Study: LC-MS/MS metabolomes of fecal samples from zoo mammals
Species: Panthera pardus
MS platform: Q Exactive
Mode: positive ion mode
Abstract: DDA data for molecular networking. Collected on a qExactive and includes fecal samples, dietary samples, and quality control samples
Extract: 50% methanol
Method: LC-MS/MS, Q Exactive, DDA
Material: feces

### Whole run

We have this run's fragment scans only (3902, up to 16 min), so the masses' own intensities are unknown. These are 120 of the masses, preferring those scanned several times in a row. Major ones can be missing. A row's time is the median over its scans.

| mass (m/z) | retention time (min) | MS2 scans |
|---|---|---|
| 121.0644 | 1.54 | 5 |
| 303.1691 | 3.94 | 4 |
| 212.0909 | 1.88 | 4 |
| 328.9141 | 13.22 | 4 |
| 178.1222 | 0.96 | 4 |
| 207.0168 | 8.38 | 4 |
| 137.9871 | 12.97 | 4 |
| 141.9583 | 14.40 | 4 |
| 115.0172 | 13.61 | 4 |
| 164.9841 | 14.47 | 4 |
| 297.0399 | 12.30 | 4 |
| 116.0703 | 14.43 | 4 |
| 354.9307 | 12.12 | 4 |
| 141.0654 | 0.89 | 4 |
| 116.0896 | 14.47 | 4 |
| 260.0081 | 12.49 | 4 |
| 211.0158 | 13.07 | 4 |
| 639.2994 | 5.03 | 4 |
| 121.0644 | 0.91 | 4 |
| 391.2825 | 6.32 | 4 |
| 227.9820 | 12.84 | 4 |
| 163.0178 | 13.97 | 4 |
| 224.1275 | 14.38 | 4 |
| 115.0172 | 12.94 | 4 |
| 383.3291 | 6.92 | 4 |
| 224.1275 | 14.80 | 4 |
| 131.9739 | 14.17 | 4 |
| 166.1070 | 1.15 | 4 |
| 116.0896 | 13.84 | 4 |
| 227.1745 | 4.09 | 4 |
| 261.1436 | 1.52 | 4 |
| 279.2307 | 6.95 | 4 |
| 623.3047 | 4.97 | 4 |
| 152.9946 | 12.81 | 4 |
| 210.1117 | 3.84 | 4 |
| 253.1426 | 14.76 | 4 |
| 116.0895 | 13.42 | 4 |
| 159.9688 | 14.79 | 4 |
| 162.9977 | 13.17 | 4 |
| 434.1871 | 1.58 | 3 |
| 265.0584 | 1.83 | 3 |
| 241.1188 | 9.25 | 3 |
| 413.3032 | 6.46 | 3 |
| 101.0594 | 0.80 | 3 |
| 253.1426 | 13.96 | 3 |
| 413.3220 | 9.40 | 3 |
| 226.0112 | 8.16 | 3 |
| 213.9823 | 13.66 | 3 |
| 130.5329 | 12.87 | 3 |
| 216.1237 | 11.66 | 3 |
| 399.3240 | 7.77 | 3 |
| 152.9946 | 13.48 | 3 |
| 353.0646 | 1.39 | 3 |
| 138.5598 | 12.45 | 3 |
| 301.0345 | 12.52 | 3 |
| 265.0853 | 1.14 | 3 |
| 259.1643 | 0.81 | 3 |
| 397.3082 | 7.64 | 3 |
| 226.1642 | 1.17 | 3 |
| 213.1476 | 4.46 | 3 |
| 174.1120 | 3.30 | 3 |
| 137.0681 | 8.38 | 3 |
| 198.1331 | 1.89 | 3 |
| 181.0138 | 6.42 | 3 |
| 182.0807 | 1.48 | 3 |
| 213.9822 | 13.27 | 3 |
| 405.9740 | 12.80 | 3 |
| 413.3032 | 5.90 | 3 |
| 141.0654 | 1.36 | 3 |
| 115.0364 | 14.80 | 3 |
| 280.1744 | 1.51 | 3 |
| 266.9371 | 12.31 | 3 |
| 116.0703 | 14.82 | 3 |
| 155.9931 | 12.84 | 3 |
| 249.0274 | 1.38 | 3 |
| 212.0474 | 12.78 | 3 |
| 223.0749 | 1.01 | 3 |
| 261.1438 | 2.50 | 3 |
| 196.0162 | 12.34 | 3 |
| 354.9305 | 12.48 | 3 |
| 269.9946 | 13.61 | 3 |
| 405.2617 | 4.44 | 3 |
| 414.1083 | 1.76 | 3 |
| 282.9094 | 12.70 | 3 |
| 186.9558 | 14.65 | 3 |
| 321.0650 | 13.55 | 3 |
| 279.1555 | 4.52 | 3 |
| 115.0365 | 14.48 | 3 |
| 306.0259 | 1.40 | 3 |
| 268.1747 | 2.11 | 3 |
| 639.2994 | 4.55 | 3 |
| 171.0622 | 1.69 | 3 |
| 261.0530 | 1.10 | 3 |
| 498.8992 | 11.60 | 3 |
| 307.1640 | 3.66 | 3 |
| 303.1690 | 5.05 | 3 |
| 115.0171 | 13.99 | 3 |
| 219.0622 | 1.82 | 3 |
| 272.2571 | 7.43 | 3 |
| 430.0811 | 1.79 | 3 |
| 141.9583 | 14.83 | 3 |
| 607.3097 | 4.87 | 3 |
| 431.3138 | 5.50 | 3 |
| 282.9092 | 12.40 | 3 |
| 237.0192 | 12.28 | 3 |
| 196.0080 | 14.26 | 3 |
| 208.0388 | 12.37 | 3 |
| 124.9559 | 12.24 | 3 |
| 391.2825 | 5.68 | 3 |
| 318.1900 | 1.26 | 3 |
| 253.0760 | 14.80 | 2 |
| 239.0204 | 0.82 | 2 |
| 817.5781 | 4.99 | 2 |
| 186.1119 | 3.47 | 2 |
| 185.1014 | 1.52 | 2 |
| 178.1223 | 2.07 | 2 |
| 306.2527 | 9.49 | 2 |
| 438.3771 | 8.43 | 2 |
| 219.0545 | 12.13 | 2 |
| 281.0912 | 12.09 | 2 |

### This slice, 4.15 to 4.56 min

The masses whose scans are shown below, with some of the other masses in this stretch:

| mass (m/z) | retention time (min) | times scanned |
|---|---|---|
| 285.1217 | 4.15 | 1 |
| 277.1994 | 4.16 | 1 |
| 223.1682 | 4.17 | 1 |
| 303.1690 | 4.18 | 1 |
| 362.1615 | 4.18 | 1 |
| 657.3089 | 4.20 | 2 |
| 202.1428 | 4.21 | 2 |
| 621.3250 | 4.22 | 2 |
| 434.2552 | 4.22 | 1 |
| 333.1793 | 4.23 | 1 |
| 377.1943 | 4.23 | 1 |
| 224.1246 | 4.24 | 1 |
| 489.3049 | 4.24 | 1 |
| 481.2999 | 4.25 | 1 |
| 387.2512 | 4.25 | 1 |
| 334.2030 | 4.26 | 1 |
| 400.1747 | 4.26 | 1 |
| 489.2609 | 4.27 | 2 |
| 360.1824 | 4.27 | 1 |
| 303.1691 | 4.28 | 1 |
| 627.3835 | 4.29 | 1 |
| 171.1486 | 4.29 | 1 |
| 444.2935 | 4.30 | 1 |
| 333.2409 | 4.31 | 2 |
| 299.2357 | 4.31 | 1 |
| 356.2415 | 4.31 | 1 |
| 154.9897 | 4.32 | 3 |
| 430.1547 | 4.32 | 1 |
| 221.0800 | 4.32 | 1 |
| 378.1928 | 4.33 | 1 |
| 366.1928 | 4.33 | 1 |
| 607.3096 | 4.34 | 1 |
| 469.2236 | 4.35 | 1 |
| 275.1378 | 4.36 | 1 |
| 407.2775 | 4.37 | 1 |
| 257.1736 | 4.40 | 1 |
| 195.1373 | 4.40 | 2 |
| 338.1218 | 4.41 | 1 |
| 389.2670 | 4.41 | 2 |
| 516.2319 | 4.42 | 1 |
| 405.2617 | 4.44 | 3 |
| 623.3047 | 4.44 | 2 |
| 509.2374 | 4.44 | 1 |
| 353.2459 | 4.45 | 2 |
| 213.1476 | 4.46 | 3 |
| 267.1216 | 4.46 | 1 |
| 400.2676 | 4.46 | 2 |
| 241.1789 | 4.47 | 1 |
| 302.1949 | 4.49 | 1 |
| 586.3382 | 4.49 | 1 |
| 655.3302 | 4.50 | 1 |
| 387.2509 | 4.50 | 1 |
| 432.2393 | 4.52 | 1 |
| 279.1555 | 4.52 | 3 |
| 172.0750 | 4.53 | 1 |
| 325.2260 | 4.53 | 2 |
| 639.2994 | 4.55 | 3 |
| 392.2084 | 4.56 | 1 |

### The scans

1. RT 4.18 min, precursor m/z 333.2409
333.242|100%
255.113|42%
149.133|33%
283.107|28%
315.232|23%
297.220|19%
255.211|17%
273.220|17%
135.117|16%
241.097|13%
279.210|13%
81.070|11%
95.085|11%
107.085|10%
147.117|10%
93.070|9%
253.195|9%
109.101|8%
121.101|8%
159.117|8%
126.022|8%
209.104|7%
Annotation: Likely formula C21H32O3 ([M+H]+, ion C21H33O3+). (p = 0.70).
Chance of each structure for C21H32O3 [M+H]+:
- Alfaxalone, CC(=O)C1CCC2C3CCC4CC(O)CCC4(C)C3C(=O)CC12C 0.25
- CC(=O)C12OC1CC1C3CCC4CC(O)CCC4(C)C3CCC12C 0.13
- CC(=O)C1CC2C3CCC4CC(O)CCC4(C)C3CCC2(C)C1=O 0.06
- none of these 0.56
Assigned peaks:
- 333.242: C21H33O3+ (precursor)
- 315.232: C21H31O2+
- 297.220: C21H29O+
- 279.210: C21H27+
- 273.220: C19H29O+
- 255.211: C19H27+
- 253.195: C19H25+
- 159.117: C12H15+
- 149.133: C11H17+
- 147.117: C11H15+
- 135.117: C10H15+
- 121.101: C9H13+
- 109.101: C8H13+
- 107.085: C8H11+
- 95.085: C7H11+
- 93.070: C7H9+
- 81.070: C6H9+

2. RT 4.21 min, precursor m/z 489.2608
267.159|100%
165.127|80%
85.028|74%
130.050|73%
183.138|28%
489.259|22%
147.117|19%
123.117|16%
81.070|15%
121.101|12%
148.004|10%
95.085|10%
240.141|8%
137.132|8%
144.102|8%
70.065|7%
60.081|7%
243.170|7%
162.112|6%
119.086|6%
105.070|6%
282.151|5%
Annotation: Formula candidates: C23H41N2O7S+ 0.67. If C23H41N2O7S+: fragment formulas: 282.151 C15H24NO2S+, 267.159 C15H23O4+, 243.170 C12H23N2O3+, 240.141 C13H22NOS+, 183.138 C11H19O2+, 165.127 C11H17O+, 162.112 C7H16NO3+, 147.117 C11H15+, 144.102 C7H14NO2+, 137.132 C10H17+, 130.050 C5H8NO3+, 123.117 C9H15+, 121.101 C9H13+, 119.086 C9H11+, 105.070 C8H9+, 95.085 C7H11+, 85.028 C4H5O2+, 81.070 C6H9+, 70.065 C4H8N+, 60.081 C3H10N+. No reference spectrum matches.

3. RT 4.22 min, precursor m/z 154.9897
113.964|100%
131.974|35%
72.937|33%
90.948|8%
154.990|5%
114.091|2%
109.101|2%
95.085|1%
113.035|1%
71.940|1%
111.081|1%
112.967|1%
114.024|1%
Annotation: Likely inorganic or metal-containing ion. (p = 0.80)

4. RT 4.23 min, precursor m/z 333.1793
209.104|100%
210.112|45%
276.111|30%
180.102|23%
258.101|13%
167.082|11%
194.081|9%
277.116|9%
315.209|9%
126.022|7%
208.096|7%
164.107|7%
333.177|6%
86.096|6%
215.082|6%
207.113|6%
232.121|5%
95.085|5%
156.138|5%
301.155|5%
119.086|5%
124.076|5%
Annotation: Best ion formula, uncertain: C18H25N2O4+. (p = 0.55).
Assigned peaks:
- 333.177: C18H25N2O4+ (precursor)
- 301.155: C17H21N2O3+
- 215.082: C12H11N2O2+
- 210.112: C11H16NO3+
- 209.104: C11H15NO3+•
- 208.096: C11H14NO3+
- 207.113: C11H15N2O2+
- 194.081: C10H12NO3+
- 180.102: C10H14NO2+
- 167.082: C8H11N2O2+
- 164.107: C10H14NO+
- 156.138: C9H18NO+
- 124.076: C7H10NO+
- 119.086: C9H11+
- 95.085: C7H11+
- 86.096: C5H12N+

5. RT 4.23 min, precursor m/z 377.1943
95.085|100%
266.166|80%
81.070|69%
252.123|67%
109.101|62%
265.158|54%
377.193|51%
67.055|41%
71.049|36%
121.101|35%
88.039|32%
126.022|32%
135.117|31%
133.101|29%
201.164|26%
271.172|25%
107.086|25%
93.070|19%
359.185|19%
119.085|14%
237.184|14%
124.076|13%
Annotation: Precursor loses H2O to 359.185, C6H8O6 to 201.164. Low-mass fragments fit 135.117 C10H15+, 133.101 C10H13+, 124.076 C7H10NO+, 121.101 C9H13+, 119.085 C9H11+, 109.101 C8H13+, 107.086 C8H11+, 95.085 C7H11+, 93.070 C7H9+, 88.039 C3H6NO2+, 81.070 C6H9+, 71.049 C4H7O+, 67.055 C5H7+. No confident formula. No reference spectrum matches.

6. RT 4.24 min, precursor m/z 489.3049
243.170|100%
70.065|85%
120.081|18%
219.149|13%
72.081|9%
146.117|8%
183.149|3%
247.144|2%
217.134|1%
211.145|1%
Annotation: Ion formula C26H41N4O5+; adduct and structure open. (p = 0.99). Likely class: Polypeptides.
Assigned peaks:
- 243.170: C12H23N2O3+
- 219.149: C13H19N2O+
- 146.117: C7H16NO2+
- 120.081: C8H10N+
- 72.081: C4H10N+
- 70.065: C4H8N+

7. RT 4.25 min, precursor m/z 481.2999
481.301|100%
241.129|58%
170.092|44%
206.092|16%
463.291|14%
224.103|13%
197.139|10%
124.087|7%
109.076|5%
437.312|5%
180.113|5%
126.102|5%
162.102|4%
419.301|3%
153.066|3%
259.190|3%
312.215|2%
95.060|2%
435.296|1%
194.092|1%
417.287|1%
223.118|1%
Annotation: Likely formula C24H40N4O6 ([M+H]+, ion C24H41N4O6+). (p = 0.99). Likely class: Peptidomimetics.
Chance of each structure for C24H40N4O6 [M+H]+:
- Cn1cncc1CC(NC(=O)CCNC(=O)CCCCCCCCCCCCC(=O)O)C(=O)O (in silico) 0.25
- none of these 0.75
Assigned peaks:
- 481.301: C24H41N4O6+ (precursor)
- 463.291: C24H39N4O5+
- 437.312: C23H41N4O4+
- 419.301: C23H39N4O3+
- 259.190: C14H27O4+
- 241.129: C10H17N4O3+
- 224.103: C10H14N3O3+
- 206.092: C10H12N3O2+
- 197.139: C9H17N4O+
- 180.113: C9H14N3O+
- 170.092: C7H12N3O2+
- 162.102: C9H12N3+
- 153.066: C7H9N2O2+
- 126.102: C6H12N3+
- 124.087: C6H10N3+
- 109.076: C6H9N2+

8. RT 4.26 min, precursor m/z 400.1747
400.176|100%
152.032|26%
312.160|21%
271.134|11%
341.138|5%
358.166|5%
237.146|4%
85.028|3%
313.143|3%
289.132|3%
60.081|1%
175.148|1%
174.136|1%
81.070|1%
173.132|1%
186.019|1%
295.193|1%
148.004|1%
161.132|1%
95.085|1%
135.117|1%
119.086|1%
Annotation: Likely formula C17H31NO6S ([M+Na]+, ion C17H31NNaO6S+). This ion alone may not settle the call. (p = 0.73).
Assigned peaks:
- 400.176: C17H31NNaO6S+ (precursor)
- 358.166: C15H29NNaO5S+
- 341.138: C15H26NaO5S+
- 312.160: C14H27NNaO3S+
- 271.134: C12H24NaO3S+
- 237.146: C12H22NaO3+
- 175.148: C13H19+
- 152.032: C5H7NNaO3+
- 85.028: C4H5O2+
- 81.070: C6H9+
- 60.081: C3H10N+

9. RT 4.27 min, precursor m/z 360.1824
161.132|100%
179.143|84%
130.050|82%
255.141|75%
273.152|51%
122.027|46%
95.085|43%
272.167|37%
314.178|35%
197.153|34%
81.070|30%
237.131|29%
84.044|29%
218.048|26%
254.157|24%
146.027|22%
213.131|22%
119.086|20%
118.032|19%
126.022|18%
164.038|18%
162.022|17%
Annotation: Likely formula C17H29NO5S ([M+H]+, ion C17H30NO5S+). (p = 0.93). Likely class: Carboxylic acids and derivatives.
Assigned peaks:
- 314.178: C16H28NO3S+
- 273.152: C14H25O3S+
- 272.167: C14H26NO2S+
- 255.141: C14H23O2S+
- 254.157: C14H24NOS+
- 237.131: C14H21OS+
- 218.048: C8H12NO4S+
- 213.131: C12H21OS+
- 197.153: C12H21O2+
- 179.143: C12H19O+
- 164.038: C5H10NO3S+
- 162.022: C5H8NO3S+
- 161.132: C12H17+
- 146.027: C5H8NO2S+
- 130.050: C5H8NO3+
- 126.022: C2H8NO3S+
- 122.027: C3H8NO2S+
- 119.086: C9H11+
- 118.032: C4H8NOS+
- 95.085: C7H11+
- 84.044: C4H6NO+
- 81.070: C6H9+

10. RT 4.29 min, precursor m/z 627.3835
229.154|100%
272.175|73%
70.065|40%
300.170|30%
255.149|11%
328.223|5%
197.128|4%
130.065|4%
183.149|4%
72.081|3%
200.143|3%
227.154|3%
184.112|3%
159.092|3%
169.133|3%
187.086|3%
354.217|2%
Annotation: Ion formula C33H51N6O6+; adduct and structure open. (p = 0.99). Likely class: Polypeptides.
Assigned peaks:
- 328.223: C16H30N3O4+
- 300.170: C17H22N3O2+
- 272.175: C16H22N3O+
- 255.149: C16H19N2O+
- 229.154: C11H21N2O3+
- 70.065: C4H8N+

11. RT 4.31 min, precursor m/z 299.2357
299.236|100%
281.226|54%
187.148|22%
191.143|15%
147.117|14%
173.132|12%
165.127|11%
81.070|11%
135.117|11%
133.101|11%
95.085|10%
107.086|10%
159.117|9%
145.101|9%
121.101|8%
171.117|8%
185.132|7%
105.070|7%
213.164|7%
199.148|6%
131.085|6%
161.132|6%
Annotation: Ion formula C21H31O+; adduct and structure open. (p = 1.00). Likely class: Steroids and steroid derivatives.
Assigned peaks:
- 299.236: C21H31O+ (precursor)
- 281.226: C21H29+
- 213.164: C16H21+
- 199.148: C15H19+
- 191.143: C13H19O+
- 187.148: C14H19+
- 185.132: C14H17+
- 173.132: C13H17+
- 171.117: C13H15+
- 165.127: C11H17O+
- 161.132: C12H17+
- 159.117: C12H15+
- 147.117: C11H15+
- 145.101: C11H13+
- 135.117: C10H15+
- 133.101: C10H13+
- 131.085: C10H11+
- 121.101: C9H13+
- 107.086: C8H11+
- 105.070: C8H9+
- 95.085: C7H11+
- 81.070: C6H9+

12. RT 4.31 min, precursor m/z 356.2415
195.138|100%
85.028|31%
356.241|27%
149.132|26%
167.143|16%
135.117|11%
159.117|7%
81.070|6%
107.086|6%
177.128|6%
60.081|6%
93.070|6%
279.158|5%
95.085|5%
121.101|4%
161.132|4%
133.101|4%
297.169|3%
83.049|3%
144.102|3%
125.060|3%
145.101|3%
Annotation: Ion formula C19H34NO5+; adduct and structure open. (p = 0.98). Likely class: Fatty Acyls.
Assigned peaks:
- 356.241: C19H34NO5+ (precursor)
- 279.158: C16H23O4+
- 195.138: C12H19O2+
- 177.128: C12H17O+
- 167.143: C11H19O+
- 159.117: C12H15+
- 149.132: C11H17+
- 135.117: C10H15+
- 121.101: C9H13+
- 107.086: C8H11+
- 95.085: C7H11+
- 93.070: C7H9+
- 85.028: C4H5O2+
- 81.070: C6H9+
- 60.081: C3H10N+

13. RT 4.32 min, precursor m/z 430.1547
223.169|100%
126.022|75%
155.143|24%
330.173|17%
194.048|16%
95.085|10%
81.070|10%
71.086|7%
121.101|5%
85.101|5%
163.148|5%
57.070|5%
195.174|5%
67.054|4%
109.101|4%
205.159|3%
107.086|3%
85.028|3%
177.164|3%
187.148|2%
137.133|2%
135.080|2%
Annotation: Low-mass fragments fit 155.143 C10H19O+, 121.101 C9H13+, 95.085 C7H11+, 85.101 C6H13+, 81.070 C6H9+, 71.086 C5H11+. Formula candidates: C19H29ClN3O4S+ 0.13. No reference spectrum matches.

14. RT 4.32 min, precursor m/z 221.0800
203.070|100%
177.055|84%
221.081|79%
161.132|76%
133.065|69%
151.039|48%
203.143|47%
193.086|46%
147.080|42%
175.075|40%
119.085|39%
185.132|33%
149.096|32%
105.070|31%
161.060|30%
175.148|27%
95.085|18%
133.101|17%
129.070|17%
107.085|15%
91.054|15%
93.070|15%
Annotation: Ion formula C12H13O4+; adduct and structure open. (p = 1.00).
Chance of each structure for C12H14O5 [M+H-H2O]+:
- O=C(O)C=Cc1ccc(CCCCC(=O)O)o1 (in silico) 0.12
- none of these 0.88
Assigned peaks:
- 221.081: C12H13O4+ (precursor)
- 203.070: C12H11O3+
- 193.086: C11H13O3+
- 177.055: C10H9O3+
- 175.075: C11H11O2+
- 161.060: C10H9O2+
- 151.039: C8H7O3+
- 149.096: C10H13O+
- 147.080: C10H11O+
- 133.101: C10H13+
- 133.065: C9H9O+
- 129.070: C10H9+
- 119.085: C9H11+
- 107.085: C8H11+
- 105.070: C8H9+
- 93.070: C7H9+
- 91.054: C7H7+

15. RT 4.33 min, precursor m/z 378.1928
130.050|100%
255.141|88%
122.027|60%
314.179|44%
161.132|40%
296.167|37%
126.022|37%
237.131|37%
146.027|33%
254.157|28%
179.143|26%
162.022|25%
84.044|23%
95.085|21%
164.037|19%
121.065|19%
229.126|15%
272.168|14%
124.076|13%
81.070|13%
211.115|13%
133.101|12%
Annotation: Comes out with scan 8, and the two masses fit one molecule, C17H31NO6S, as [M+Na]+ there and [M+H]+ here. The ion is then C17H32NO6S+.
Chance of each structure for C17H31NO6S [M+H]+:
- CC(=O)NC(CSC(CCCCCCCC(C)O)CC(=O)O)C(=O)O (in silico) 0.13
- CC(=O)NC(CSC(CO)CCCCCCCCCC(=O)O)C(=O)O 0.09
- none of these 0.78
Assigned peaks:
- 314.179: C16H28NO3S+
- 296.167: C16H26NO2S+
- 272.168: C14H26NO2S+
- 255.141: C14H23O2S+
- 254.157: C14H24NOS+
- 237.131: C14H21OS+
- 229.126: C12H21O2S+
- 211.115: C12H19OS+
- 179.143: C12H19O+
- 164.037: C5H10NO3S+
- 162.022: C5H8NO3S+
- 161.132: C12H17+
- 146.027: C5H8NO2S+
- 133.101: C10H13+
- 130.050: C5H8NO3+
- 126.022: C2H8NO3S+
- 124.076: C7H10NO+
- 122.027: C3H8NO2S+
- 121.065: C8H9O+
- 95.085: C7H11+
- 84.044: C4H6NO+
- 81.070: C6H9+

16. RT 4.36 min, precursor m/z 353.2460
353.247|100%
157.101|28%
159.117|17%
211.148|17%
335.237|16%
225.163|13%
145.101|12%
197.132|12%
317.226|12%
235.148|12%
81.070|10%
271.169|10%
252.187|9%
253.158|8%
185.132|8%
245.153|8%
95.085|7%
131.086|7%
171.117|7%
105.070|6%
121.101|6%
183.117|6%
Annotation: Ion formula C24H33O2+; adduct and structure open. (p = 1.00). Likely class: Steroids and steroid derivatives. Possibly formed in the source.
Assigned peaks:
- 353.247: C24H33O2+ (precursor)
- 335.237: C24H31O+
- 317.226: C24H29+
- 271.169: C18H23O2+
- 253.158: C18H21O+
- 252.187: C19H24+•
- 245.153: C16H21O2+
- 235.148: C18H19+
- 225.163: C17H21+
- 211.148: C16H19+
- 197.132: C15H17+
- 185.132: C14H17+
- 183.117: C14H15+
- 171.117: C13H15+
- 159.117: C12H15+
- 157.101: C12H13+
- 145.101: C11H13+
- 131.086: C10H11+
- 121.101: C9H13+
- 105.070: C8H9+
- 95.085: C7H11+
- 81.070: C6H9+

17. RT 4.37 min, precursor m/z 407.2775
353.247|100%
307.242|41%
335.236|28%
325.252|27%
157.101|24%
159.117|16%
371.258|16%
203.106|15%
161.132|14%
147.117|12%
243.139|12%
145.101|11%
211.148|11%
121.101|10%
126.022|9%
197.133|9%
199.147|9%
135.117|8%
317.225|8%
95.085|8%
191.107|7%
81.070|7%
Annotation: Neutral formula C24H38O5 ([M+H]+); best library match 3-alpha-7-beta-12-keto, SMILES CC(CCC(=O)O)C1CCC2C3C(O)CC4CC(O)CCC4(C)C3CC(=O)C12C.
Assigned peaks:
- 371.258: C24H35O3+
- 353.247: C24H33O2+
- 335.236: C24H31O+
- 325.252: C23H33O+
- 317.225: C24H29+
- 307.242: C23H31+
- 211.148: C16H19+
- 199.147: C15H19+
- 197.133: C15H17+
- 191.107: C12H15O2+
- 161.132: C12H17+
- 159.117: C12H15+
- 157.101: C12H13+
- 147.117: C11H15+
- 145.101: C11H13+
- 135.117: C10H15+
- 121.101: C9H13+
- 95.085: C7H11+
- 81.070: C6H9+

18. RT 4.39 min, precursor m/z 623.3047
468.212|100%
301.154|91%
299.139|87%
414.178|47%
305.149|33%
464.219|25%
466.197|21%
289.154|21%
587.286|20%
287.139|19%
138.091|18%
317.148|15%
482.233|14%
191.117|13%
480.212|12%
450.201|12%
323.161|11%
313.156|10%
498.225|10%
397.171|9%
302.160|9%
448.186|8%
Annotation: Likely formula C33H42N4O8 ([M+H]+, ion C33H43N4O8+). (p = 0.92).
Assigned peaks:
- 587.286: C33H39N4O6+
- 482.233: C31H32NO4+
- 480.212: C26H30N3O6+
- 468.212: C25H30N3O6+
- 466.197: C25H28N3O6+
- 464.219: C26H30N3O5+
- 450.201: C25H28N3O5+
- 448.186: C25H26N3O5+
- 414.178: C22H26N2O6+•
- 397.171: C17H25N4O7+
- 323.161: C16H23N2O5+
- 317.148: C17H21N2O4+
- 313.156: C18H21N2O3+
- 305.149: C16H21N2O4+
- 301.154: C17H21N2O3+
- 299.139: C17H19N2O3+
- 289.154: C16H21N2O3+
- 287.139: C16H19N2O3+
- 191.117: C11H15N2O+
- 138.091: C8H12NO+

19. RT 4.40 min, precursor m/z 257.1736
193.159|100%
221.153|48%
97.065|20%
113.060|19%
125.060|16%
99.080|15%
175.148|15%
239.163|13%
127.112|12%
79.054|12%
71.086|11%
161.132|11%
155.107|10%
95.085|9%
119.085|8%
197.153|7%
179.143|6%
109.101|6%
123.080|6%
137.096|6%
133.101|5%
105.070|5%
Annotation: Ion formula C14H25O4+; adduct and structure open. (p = 1.00).
Assigned peaks:
- 239.163: C14H23O3+
- 221.153: C14H21O2+
- 197.153: C12H21O2+
- 193.159: C13H21O+
- 179.143: C12H19O+
- 175.148: C13H19+
- 161.132: C12H17+
- 155.107: C9H15O2+
- 137.096: C9H13O+
- 133.101: C10H13+
- 127.112: C8H15O+
- 125.060: C7H9O2+
- 123.080: C8H11O+
- 119.085: C9H11+
- 113.060: C6H9O2+
- 109.101: C8H13+
- 105.070: C8H9+
- 99.080: C6H11O+
- 97.065: C6H9O+
- 95.085: C7H11+
- 79.054: C6H7+
- 71.086: C5H11+

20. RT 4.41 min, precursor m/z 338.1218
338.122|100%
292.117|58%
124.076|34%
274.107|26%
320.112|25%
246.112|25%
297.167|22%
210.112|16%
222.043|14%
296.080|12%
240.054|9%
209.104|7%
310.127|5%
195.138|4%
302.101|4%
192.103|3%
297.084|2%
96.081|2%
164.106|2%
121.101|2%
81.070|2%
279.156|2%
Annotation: Likely formula C16H19NO7 ([M+H]+, ion C16H20NO7+). (p = 0.82).
Assigned peaks:
- 338.122: C16H20NO7+ (precursor)
- 320.112: C16H18NO6+
- 292.117: C15H18NO5+
- 274.107: C15H16NO4+
- 246.112: C14H16NO3+
- 210.112: C11H16NO3+
- 209.104: C11H15NO3+•
- 124.076: C7H10NO+

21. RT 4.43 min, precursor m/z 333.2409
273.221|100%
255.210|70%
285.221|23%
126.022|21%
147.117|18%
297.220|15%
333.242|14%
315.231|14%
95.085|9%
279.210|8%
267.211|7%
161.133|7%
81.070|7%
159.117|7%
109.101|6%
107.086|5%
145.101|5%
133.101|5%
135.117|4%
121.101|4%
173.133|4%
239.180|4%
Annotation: Ion formula C21H33O3+; adduct and structure open. (p = 0.99).
Assigned peaks:
- 333.242: C21H33O3+ (precursor)
- 315.231: C21H31O2+
- 297.220: C21H29O+
- 285.221: C20H29O+
- 279.210: C21H27+
- 273.221: C19H29O+
- 267.211: C20H27+
- 255.210: C19H27+
- 173.133: C13H17+
- 161.133: C12H17+
- 159.117: C12H15+
- 147.117: C11H15+
- 145.101: C11H13+
- 135.117: C10H15+
- 133.101: C10H13+
- 121.101: C9H13+
- 109.101: C8H13+
- 107.086: C8H11+
- 95.085: C7H11+
- 81.070: C6H9+

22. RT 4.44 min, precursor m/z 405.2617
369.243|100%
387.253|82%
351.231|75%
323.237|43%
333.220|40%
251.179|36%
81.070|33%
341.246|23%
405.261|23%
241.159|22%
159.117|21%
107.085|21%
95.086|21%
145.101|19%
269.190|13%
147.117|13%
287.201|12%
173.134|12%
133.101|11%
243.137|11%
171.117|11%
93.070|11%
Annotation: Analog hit: Dehydrocholic acid | CC(CCC(=O)O)C1CCC2C3C(=O)CC4CC(=O)CCC4(C)C3CC(=O)C12C | [M+H]+ | delta +2.0157 | +H2. So [M+H]+ of C24H36O5. The link is tentative.
Assigned peaks:
- 405.261: C24H37O5+ (precursor)
- 387.253: C24H35O4+
- 369.243: C24H33O3+
- 351.231: C24H31O2+
- 341.246: C23H33O2+
- 333.220: C24H29O+
- 323.237: C23H31O+
- 243.137: C16H19O2+
- 241.159: C17H21O+
- 171.117: C13H15+
- 159.117: C12H15+
- 147.117: C11H15+
- 145.101: C11H13+
- 133.101: C10H13+
- 107.085: C8H11+
- 95.086: C7H11+
- 93.070: C7H9+

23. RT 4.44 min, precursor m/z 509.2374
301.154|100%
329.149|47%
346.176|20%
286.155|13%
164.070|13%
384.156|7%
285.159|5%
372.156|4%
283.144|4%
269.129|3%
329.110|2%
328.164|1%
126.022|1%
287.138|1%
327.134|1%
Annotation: Likely formula C27H32N4O6 ([M+H]+, ion C27H33N4O6+). (p = 0.81).
Chance of each structure for C27H32N4O6 [M+H]+:
- CCC1(C(=O)OC)NC(CN(C)C(=O)Nc2ccc(OC)cc2)C2C(=O)N(Cc3ccccc3)C(=O)C21 0.29
- C=CCN1C(=O)NC(c2ccc(OC)cc2)C(C(=O)OCC)=C1CN1CCN(C(=O)c2ccco2)CC1 0.15
- none of these 0.56
Assigned peaks:
- 372.156: C19H22N3O5+
- 346.176: C18H24N3O4+
- 329.149: C18H21N2O4+
- 301.154: C17H21N2O3+
- 286.155: C16H20N3O2+
- 285.159: C17H21N2O2+
- 164.070: C9H10NO2+

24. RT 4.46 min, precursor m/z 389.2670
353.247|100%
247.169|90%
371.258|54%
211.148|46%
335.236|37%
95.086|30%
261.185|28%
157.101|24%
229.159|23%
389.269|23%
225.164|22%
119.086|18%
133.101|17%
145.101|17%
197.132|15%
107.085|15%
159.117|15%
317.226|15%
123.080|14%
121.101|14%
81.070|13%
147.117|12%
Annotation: Ion formula C24H37O4+; adduct and structure open. (p = 1.00). Likely class: Steroids and steroid derivatives.
Assigned peaks:
- 389.269: C24H37O4+ (precursor)
- 371.258: C24H35O3+
- 353.247: C24H33O2+
- 335.236: C24H31O+
- 317.226: C24H29+
- 261.185: C17H25O2+
- 247.169: C16H23O2+
- 229.159: C16H21O+
- 225.164: C17H21+
- 211.148: C16H19+
- 197.132: C15H17+
- 159.117: C12H15+
- 157.101: C12H13+
- 147.117: C11H15+
- 145.101: C11H13+
- 133.101: C10H13+
- 123.080: C8H11O+
- 121.101: C9H13+
- 119.086: C9H11+
- 107.085: C8H11+
- 95.086: C7H11+
- 81.070: C6H9+

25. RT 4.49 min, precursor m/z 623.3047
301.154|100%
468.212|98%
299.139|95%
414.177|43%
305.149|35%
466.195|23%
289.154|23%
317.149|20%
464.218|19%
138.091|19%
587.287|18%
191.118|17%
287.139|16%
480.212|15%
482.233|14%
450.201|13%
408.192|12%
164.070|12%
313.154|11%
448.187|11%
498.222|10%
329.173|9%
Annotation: Likely formula C33H42N4O8 ([M+H]+, ion C33H43N4O8+). (p = 0.91).
Assigned peaks:
- 587.287: C33H39N4O6+
- 498.222: C26H32N3O7+
- 482.233: C31H32NO4+
- 480.212: C26H30N3O6+
- 468.212: C25H30N3O6+
- 466.195: C25H28N3O6+
- 464.218: C26H30N3O5+
- 450.201: C25H28N3O5+
- 448.187: C25H26N3O5+
- 414.177: C22H26N2O6+•
- 408.192: C23H26N3O4+
- 317.149: C17H21N2O4+
- 313.154: C18H21N2O3+
- 305.149: C16H21N2O4+
- 301.154: C17H21N2O3+
- 299.139: C17H19N2O3+
- 289.154: C16H21N2O3+
- 287.139: C16H19N2O3+
- 191.118: C11H15N2O+
- 164.070: C9H10NO2+
- 138.091: C8H12NO+

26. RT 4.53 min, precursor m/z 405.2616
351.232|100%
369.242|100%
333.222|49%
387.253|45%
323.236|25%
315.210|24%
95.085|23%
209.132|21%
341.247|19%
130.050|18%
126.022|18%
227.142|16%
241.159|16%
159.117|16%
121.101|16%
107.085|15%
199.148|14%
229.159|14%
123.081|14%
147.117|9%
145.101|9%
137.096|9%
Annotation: Likely formula C24H36O5 ([M+H]+, ion C24H37O5+). (p = 0.83). Likely class: Steroids and steroid derivatives.
Chance of each structure for C24H36O5 [M+H]+:
- 12alpha-hydroxy-3,7-diketocholanic acid, CC(CCC(=O)O)C1CCC2C3C(=O)CC4CC(=O)CCC4(C)C3CC(O)C12C 0.15
- 3alpha,12alpha-Dihydroxy-6-oxo-5beta-chol-7-en-24-oic Acid, CC(CCC(=O)O)C1CCC2C3=CC(=O)C4CC(O)CCC4(C)C3CC(O)C21C 0.09
- 6,7-diketolithocholic acid, CC(CCC(=O)O)C1CCC2C3C(=O)C(=O)C4CC(O)CCC4(C)C3CCC12C 0.04
- 3alpha-Hydroxy-1,7-dioxo-5beta-cholan-24-oic Acid, CC(CCC(=O)O)C1CCC2C3C(=O)CC4CC(O)CC(=O)C4(C)C3CCC12C 0.04
- 2beta,3beta-Dihydroxy-6-oxo-5alpha-chol-7-en-24-oic acid, CC(CCC(=O)O)C1CCC2C3=CC(=O)C4CC(O)C(O)CC4(C)C3CCC21C 0.03
- none of these 0.65
Assigned peaks:
- 387.253: C24H35O4+
- 369.242: C24H33O3+
- 351.232: C24H31O2+
- 341.247: C23H33O2+
- 333.222: C24H29O+
- 323.236: C23H31O+
- 315.210: C24H27+
- 241.159: C17H21O+
- 229.159: C16H21O+
- 227.142: C16H19O+
- 209.132: C16H17+
- 199.148: C15H19+
- 159.117: C12H15+
- 147.117: C11H15+
- 145.101: C11H13+
- 137.096: C9H13O+
- 123.081: C8H11O+
- 121.101: C9H13+
- 107.085: C8H11+
- 95.085: C7H11+

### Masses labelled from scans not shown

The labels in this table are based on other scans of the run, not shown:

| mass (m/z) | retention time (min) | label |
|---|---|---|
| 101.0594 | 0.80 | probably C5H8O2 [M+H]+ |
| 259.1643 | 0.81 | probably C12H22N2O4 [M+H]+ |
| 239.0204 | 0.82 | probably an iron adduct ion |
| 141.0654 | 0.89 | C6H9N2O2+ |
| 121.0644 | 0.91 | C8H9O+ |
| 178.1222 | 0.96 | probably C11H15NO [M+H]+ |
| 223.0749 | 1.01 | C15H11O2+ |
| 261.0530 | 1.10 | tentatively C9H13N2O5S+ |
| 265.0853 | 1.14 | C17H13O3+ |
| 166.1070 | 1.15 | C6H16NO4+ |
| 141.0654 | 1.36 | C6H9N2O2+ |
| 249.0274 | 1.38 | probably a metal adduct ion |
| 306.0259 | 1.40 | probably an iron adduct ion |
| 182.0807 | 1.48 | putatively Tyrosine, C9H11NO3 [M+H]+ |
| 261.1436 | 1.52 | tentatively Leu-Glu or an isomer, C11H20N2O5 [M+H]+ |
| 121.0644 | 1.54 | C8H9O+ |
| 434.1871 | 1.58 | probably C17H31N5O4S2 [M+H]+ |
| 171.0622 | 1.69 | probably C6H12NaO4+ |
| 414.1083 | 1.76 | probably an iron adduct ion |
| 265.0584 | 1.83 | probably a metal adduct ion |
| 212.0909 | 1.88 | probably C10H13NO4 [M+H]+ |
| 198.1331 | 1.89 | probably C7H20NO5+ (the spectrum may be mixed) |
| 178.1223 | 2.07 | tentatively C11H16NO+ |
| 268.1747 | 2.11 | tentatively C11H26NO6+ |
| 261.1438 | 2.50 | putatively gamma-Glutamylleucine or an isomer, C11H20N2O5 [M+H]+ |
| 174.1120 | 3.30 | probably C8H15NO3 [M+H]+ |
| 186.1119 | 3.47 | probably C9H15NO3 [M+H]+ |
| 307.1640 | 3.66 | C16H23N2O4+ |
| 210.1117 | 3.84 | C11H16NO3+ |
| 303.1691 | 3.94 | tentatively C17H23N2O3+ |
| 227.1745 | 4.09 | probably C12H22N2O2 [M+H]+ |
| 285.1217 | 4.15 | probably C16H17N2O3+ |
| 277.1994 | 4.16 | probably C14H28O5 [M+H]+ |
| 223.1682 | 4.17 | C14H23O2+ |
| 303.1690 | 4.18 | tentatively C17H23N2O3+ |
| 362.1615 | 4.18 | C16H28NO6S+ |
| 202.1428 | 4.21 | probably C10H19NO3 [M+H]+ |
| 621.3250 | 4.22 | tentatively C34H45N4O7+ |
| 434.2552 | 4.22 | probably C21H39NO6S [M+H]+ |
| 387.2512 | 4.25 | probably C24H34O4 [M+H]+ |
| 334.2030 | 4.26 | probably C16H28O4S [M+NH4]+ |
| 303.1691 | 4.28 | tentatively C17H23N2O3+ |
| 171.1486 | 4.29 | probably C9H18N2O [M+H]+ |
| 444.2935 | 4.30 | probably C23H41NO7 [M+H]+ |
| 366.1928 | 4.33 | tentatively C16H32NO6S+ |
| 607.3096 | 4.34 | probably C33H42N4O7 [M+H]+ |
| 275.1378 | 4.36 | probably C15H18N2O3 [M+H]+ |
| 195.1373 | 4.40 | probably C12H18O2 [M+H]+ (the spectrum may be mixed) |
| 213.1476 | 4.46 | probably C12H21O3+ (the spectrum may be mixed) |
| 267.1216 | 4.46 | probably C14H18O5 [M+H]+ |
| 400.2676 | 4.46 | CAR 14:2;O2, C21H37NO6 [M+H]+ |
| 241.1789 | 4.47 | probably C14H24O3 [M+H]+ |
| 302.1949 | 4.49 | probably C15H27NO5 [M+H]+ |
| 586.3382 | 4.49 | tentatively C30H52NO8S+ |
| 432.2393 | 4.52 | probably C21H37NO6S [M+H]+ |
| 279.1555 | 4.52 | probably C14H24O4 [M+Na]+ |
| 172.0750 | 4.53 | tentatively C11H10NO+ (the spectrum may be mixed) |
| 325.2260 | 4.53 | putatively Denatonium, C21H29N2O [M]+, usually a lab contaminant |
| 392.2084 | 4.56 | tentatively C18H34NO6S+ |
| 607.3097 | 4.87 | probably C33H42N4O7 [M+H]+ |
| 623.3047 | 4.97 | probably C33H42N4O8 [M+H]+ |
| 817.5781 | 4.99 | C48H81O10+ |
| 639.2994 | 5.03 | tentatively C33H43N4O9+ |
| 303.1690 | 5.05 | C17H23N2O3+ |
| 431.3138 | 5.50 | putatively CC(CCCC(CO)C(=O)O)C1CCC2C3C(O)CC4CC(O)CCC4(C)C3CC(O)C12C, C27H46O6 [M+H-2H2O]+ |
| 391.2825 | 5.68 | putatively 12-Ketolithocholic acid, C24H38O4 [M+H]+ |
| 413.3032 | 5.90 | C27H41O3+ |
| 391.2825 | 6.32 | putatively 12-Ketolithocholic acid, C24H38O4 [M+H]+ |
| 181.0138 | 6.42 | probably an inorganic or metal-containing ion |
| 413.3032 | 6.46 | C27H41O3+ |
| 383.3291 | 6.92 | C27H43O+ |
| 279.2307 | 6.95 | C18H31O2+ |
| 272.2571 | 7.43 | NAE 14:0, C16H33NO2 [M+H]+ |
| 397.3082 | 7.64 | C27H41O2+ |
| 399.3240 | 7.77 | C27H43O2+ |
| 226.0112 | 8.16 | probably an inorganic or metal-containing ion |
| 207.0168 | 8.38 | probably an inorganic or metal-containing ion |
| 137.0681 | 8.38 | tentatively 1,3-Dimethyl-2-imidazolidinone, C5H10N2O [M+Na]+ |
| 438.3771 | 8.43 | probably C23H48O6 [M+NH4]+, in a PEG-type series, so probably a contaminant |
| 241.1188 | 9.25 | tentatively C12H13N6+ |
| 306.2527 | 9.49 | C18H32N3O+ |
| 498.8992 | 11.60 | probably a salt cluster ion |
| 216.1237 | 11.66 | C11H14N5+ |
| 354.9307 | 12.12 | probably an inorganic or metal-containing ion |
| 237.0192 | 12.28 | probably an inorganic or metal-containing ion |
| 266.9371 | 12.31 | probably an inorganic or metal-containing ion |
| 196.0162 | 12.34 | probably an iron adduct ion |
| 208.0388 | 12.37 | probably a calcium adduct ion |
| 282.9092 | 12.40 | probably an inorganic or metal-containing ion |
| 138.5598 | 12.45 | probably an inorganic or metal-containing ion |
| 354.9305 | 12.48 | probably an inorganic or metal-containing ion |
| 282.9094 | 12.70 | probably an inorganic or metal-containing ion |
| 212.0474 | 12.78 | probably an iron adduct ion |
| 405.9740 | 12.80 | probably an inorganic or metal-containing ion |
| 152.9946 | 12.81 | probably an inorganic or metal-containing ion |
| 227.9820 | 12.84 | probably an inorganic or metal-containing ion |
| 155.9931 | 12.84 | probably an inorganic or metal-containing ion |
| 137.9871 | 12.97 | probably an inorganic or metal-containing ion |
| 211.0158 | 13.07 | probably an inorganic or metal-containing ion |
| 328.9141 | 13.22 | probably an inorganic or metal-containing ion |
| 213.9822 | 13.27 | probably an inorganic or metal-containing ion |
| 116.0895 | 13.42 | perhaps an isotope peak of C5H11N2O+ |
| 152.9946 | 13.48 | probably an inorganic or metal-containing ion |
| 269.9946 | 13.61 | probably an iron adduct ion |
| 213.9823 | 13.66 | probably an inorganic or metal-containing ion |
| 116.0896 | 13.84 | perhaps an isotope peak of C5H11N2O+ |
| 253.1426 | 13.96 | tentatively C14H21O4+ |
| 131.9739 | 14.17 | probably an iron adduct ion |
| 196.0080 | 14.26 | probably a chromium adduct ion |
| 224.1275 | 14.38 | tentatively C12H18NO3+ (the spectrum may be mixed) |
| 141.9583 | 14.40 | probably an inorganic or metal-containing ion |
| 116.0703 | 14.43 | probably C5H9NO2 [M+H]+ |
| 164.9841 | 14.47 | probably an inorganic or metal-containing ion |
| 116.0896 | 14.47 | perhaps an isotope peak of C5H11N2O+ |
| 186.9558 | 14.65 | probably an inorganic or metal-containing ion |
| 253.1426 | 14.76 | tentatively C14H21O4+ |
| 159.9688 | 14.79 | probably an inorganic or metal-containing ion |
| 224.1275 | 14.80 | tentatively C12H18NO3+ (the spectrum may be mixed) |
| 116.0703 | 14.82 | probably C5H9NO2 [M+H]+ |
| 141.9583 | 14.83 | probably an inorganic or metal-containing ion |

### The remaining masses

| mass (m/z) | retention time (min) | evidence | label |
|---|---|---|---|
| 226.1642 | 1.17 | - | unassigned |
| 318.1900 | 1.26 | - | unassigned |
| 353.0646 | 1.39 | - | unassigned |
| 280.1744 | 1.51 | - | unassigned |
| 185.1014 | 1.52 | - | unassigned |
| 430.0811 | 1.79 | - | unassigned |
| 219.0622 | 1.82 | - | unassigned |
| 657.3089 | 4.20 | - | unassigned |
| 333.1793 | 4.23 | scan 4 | tentatively C18H25N2O4+ |
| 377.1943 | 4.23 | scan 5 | unassigned |
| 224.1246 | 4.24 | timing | probably [M+Na]+ of the molecule that gives 202.1428 (C10H19NO3) |
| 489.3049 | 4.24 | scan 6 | C26H41N4O5+ |
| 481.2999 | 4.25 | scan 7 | probably C24H40N4O6 [M+H]+ |
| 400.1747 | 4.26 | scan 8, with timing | probably [M+Na]+ of the molecule that gives 378.1928 (C17H31NO6S) |
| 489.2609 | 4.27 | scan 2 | unassigned |
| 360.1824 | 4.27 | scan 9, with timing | probably [M+H-H2O]+ of the molecule that gives 378.1928 (C17H31NO6S) |
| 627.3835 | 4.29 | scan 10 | C33H51N6O6+ |
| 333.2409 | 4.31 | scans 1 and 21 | probably C21H32O3 [M+H]+ |
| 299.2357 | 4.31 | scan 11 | C21H31O+ |
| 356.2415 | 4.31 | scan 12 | C19H34NO5+ |
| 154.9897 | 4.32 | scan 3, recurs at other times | probably an inorganic or metal-containing ion (perhaps background, or a peak's tail) |
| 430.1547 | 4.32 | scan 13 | unassigned |
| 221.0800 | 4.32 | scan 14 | C12H13O4+ |
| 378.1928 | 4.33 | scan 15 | probably C17H31NO6S [M+H]+ |
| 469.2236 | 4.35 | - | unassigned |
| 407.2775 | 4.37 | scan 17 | putatively 3-alpha-7-beta-12-keto, C24H38O5 [M+H]+ |
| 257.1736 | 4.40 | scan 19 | C14H25O4+ |
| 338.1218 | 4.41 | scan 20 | probably C16H19NO7 [M+H]+ |
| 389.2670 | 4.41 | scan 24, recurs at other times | C24H37O4+ (perhaps background, or a peak's tail) |
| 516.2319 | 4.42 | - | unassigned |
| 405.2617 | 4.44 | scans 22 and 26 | probably C24H36O5 [M+H]+ |
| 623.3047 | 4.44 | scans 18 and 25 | probably C33H42N4O8 [M+H]+ |
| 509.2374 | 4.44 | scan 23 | probably C27H32N4O6 [M+H]+ |
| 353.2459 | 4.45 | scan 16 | C24H33O2+ |
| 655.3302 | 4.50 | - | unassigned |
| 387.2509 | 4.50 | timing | probably [M+H-H2O]+ of the molecule that gives 405.2617 (C24H36O5) |
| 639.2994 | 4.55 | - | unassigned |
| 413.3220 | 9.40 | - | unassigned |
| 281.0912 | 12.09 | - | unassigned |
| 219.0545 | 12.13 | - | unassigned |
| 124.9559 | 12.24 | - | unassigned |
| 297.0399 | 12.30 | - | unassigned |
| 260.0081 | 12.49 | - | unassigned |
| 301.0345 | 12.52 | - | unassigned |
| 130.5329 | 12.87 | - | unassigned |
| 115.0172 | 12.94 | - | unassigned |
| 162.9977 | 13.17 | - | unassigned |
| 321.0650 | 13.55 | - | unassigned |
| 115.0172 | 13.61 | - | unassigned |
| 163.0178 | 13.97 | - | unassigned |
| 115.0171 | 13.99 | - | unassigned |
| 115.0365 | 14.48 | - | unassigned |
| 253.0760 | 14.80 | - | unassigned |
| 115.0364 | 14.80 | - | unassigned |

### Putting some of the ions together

- At 4.21 min, 2 masses probably come from one molecule, C10H19NO3: 202.1428 [M+H]+ and 224.1246 [M+Na]+.
- At 4.33 min, 3 masses probably come from one molecule, C17H31NO6S: 378.1928 [M+H]+, 400.1747 [M+Na]+ and 360.1824 [M+H-H2O]+.
- At 4.44 min, 2 masses probably come from one molecule, C24H36O5: 405.2617 [M+H]+ and 387.2509 [M+H-H2O]+.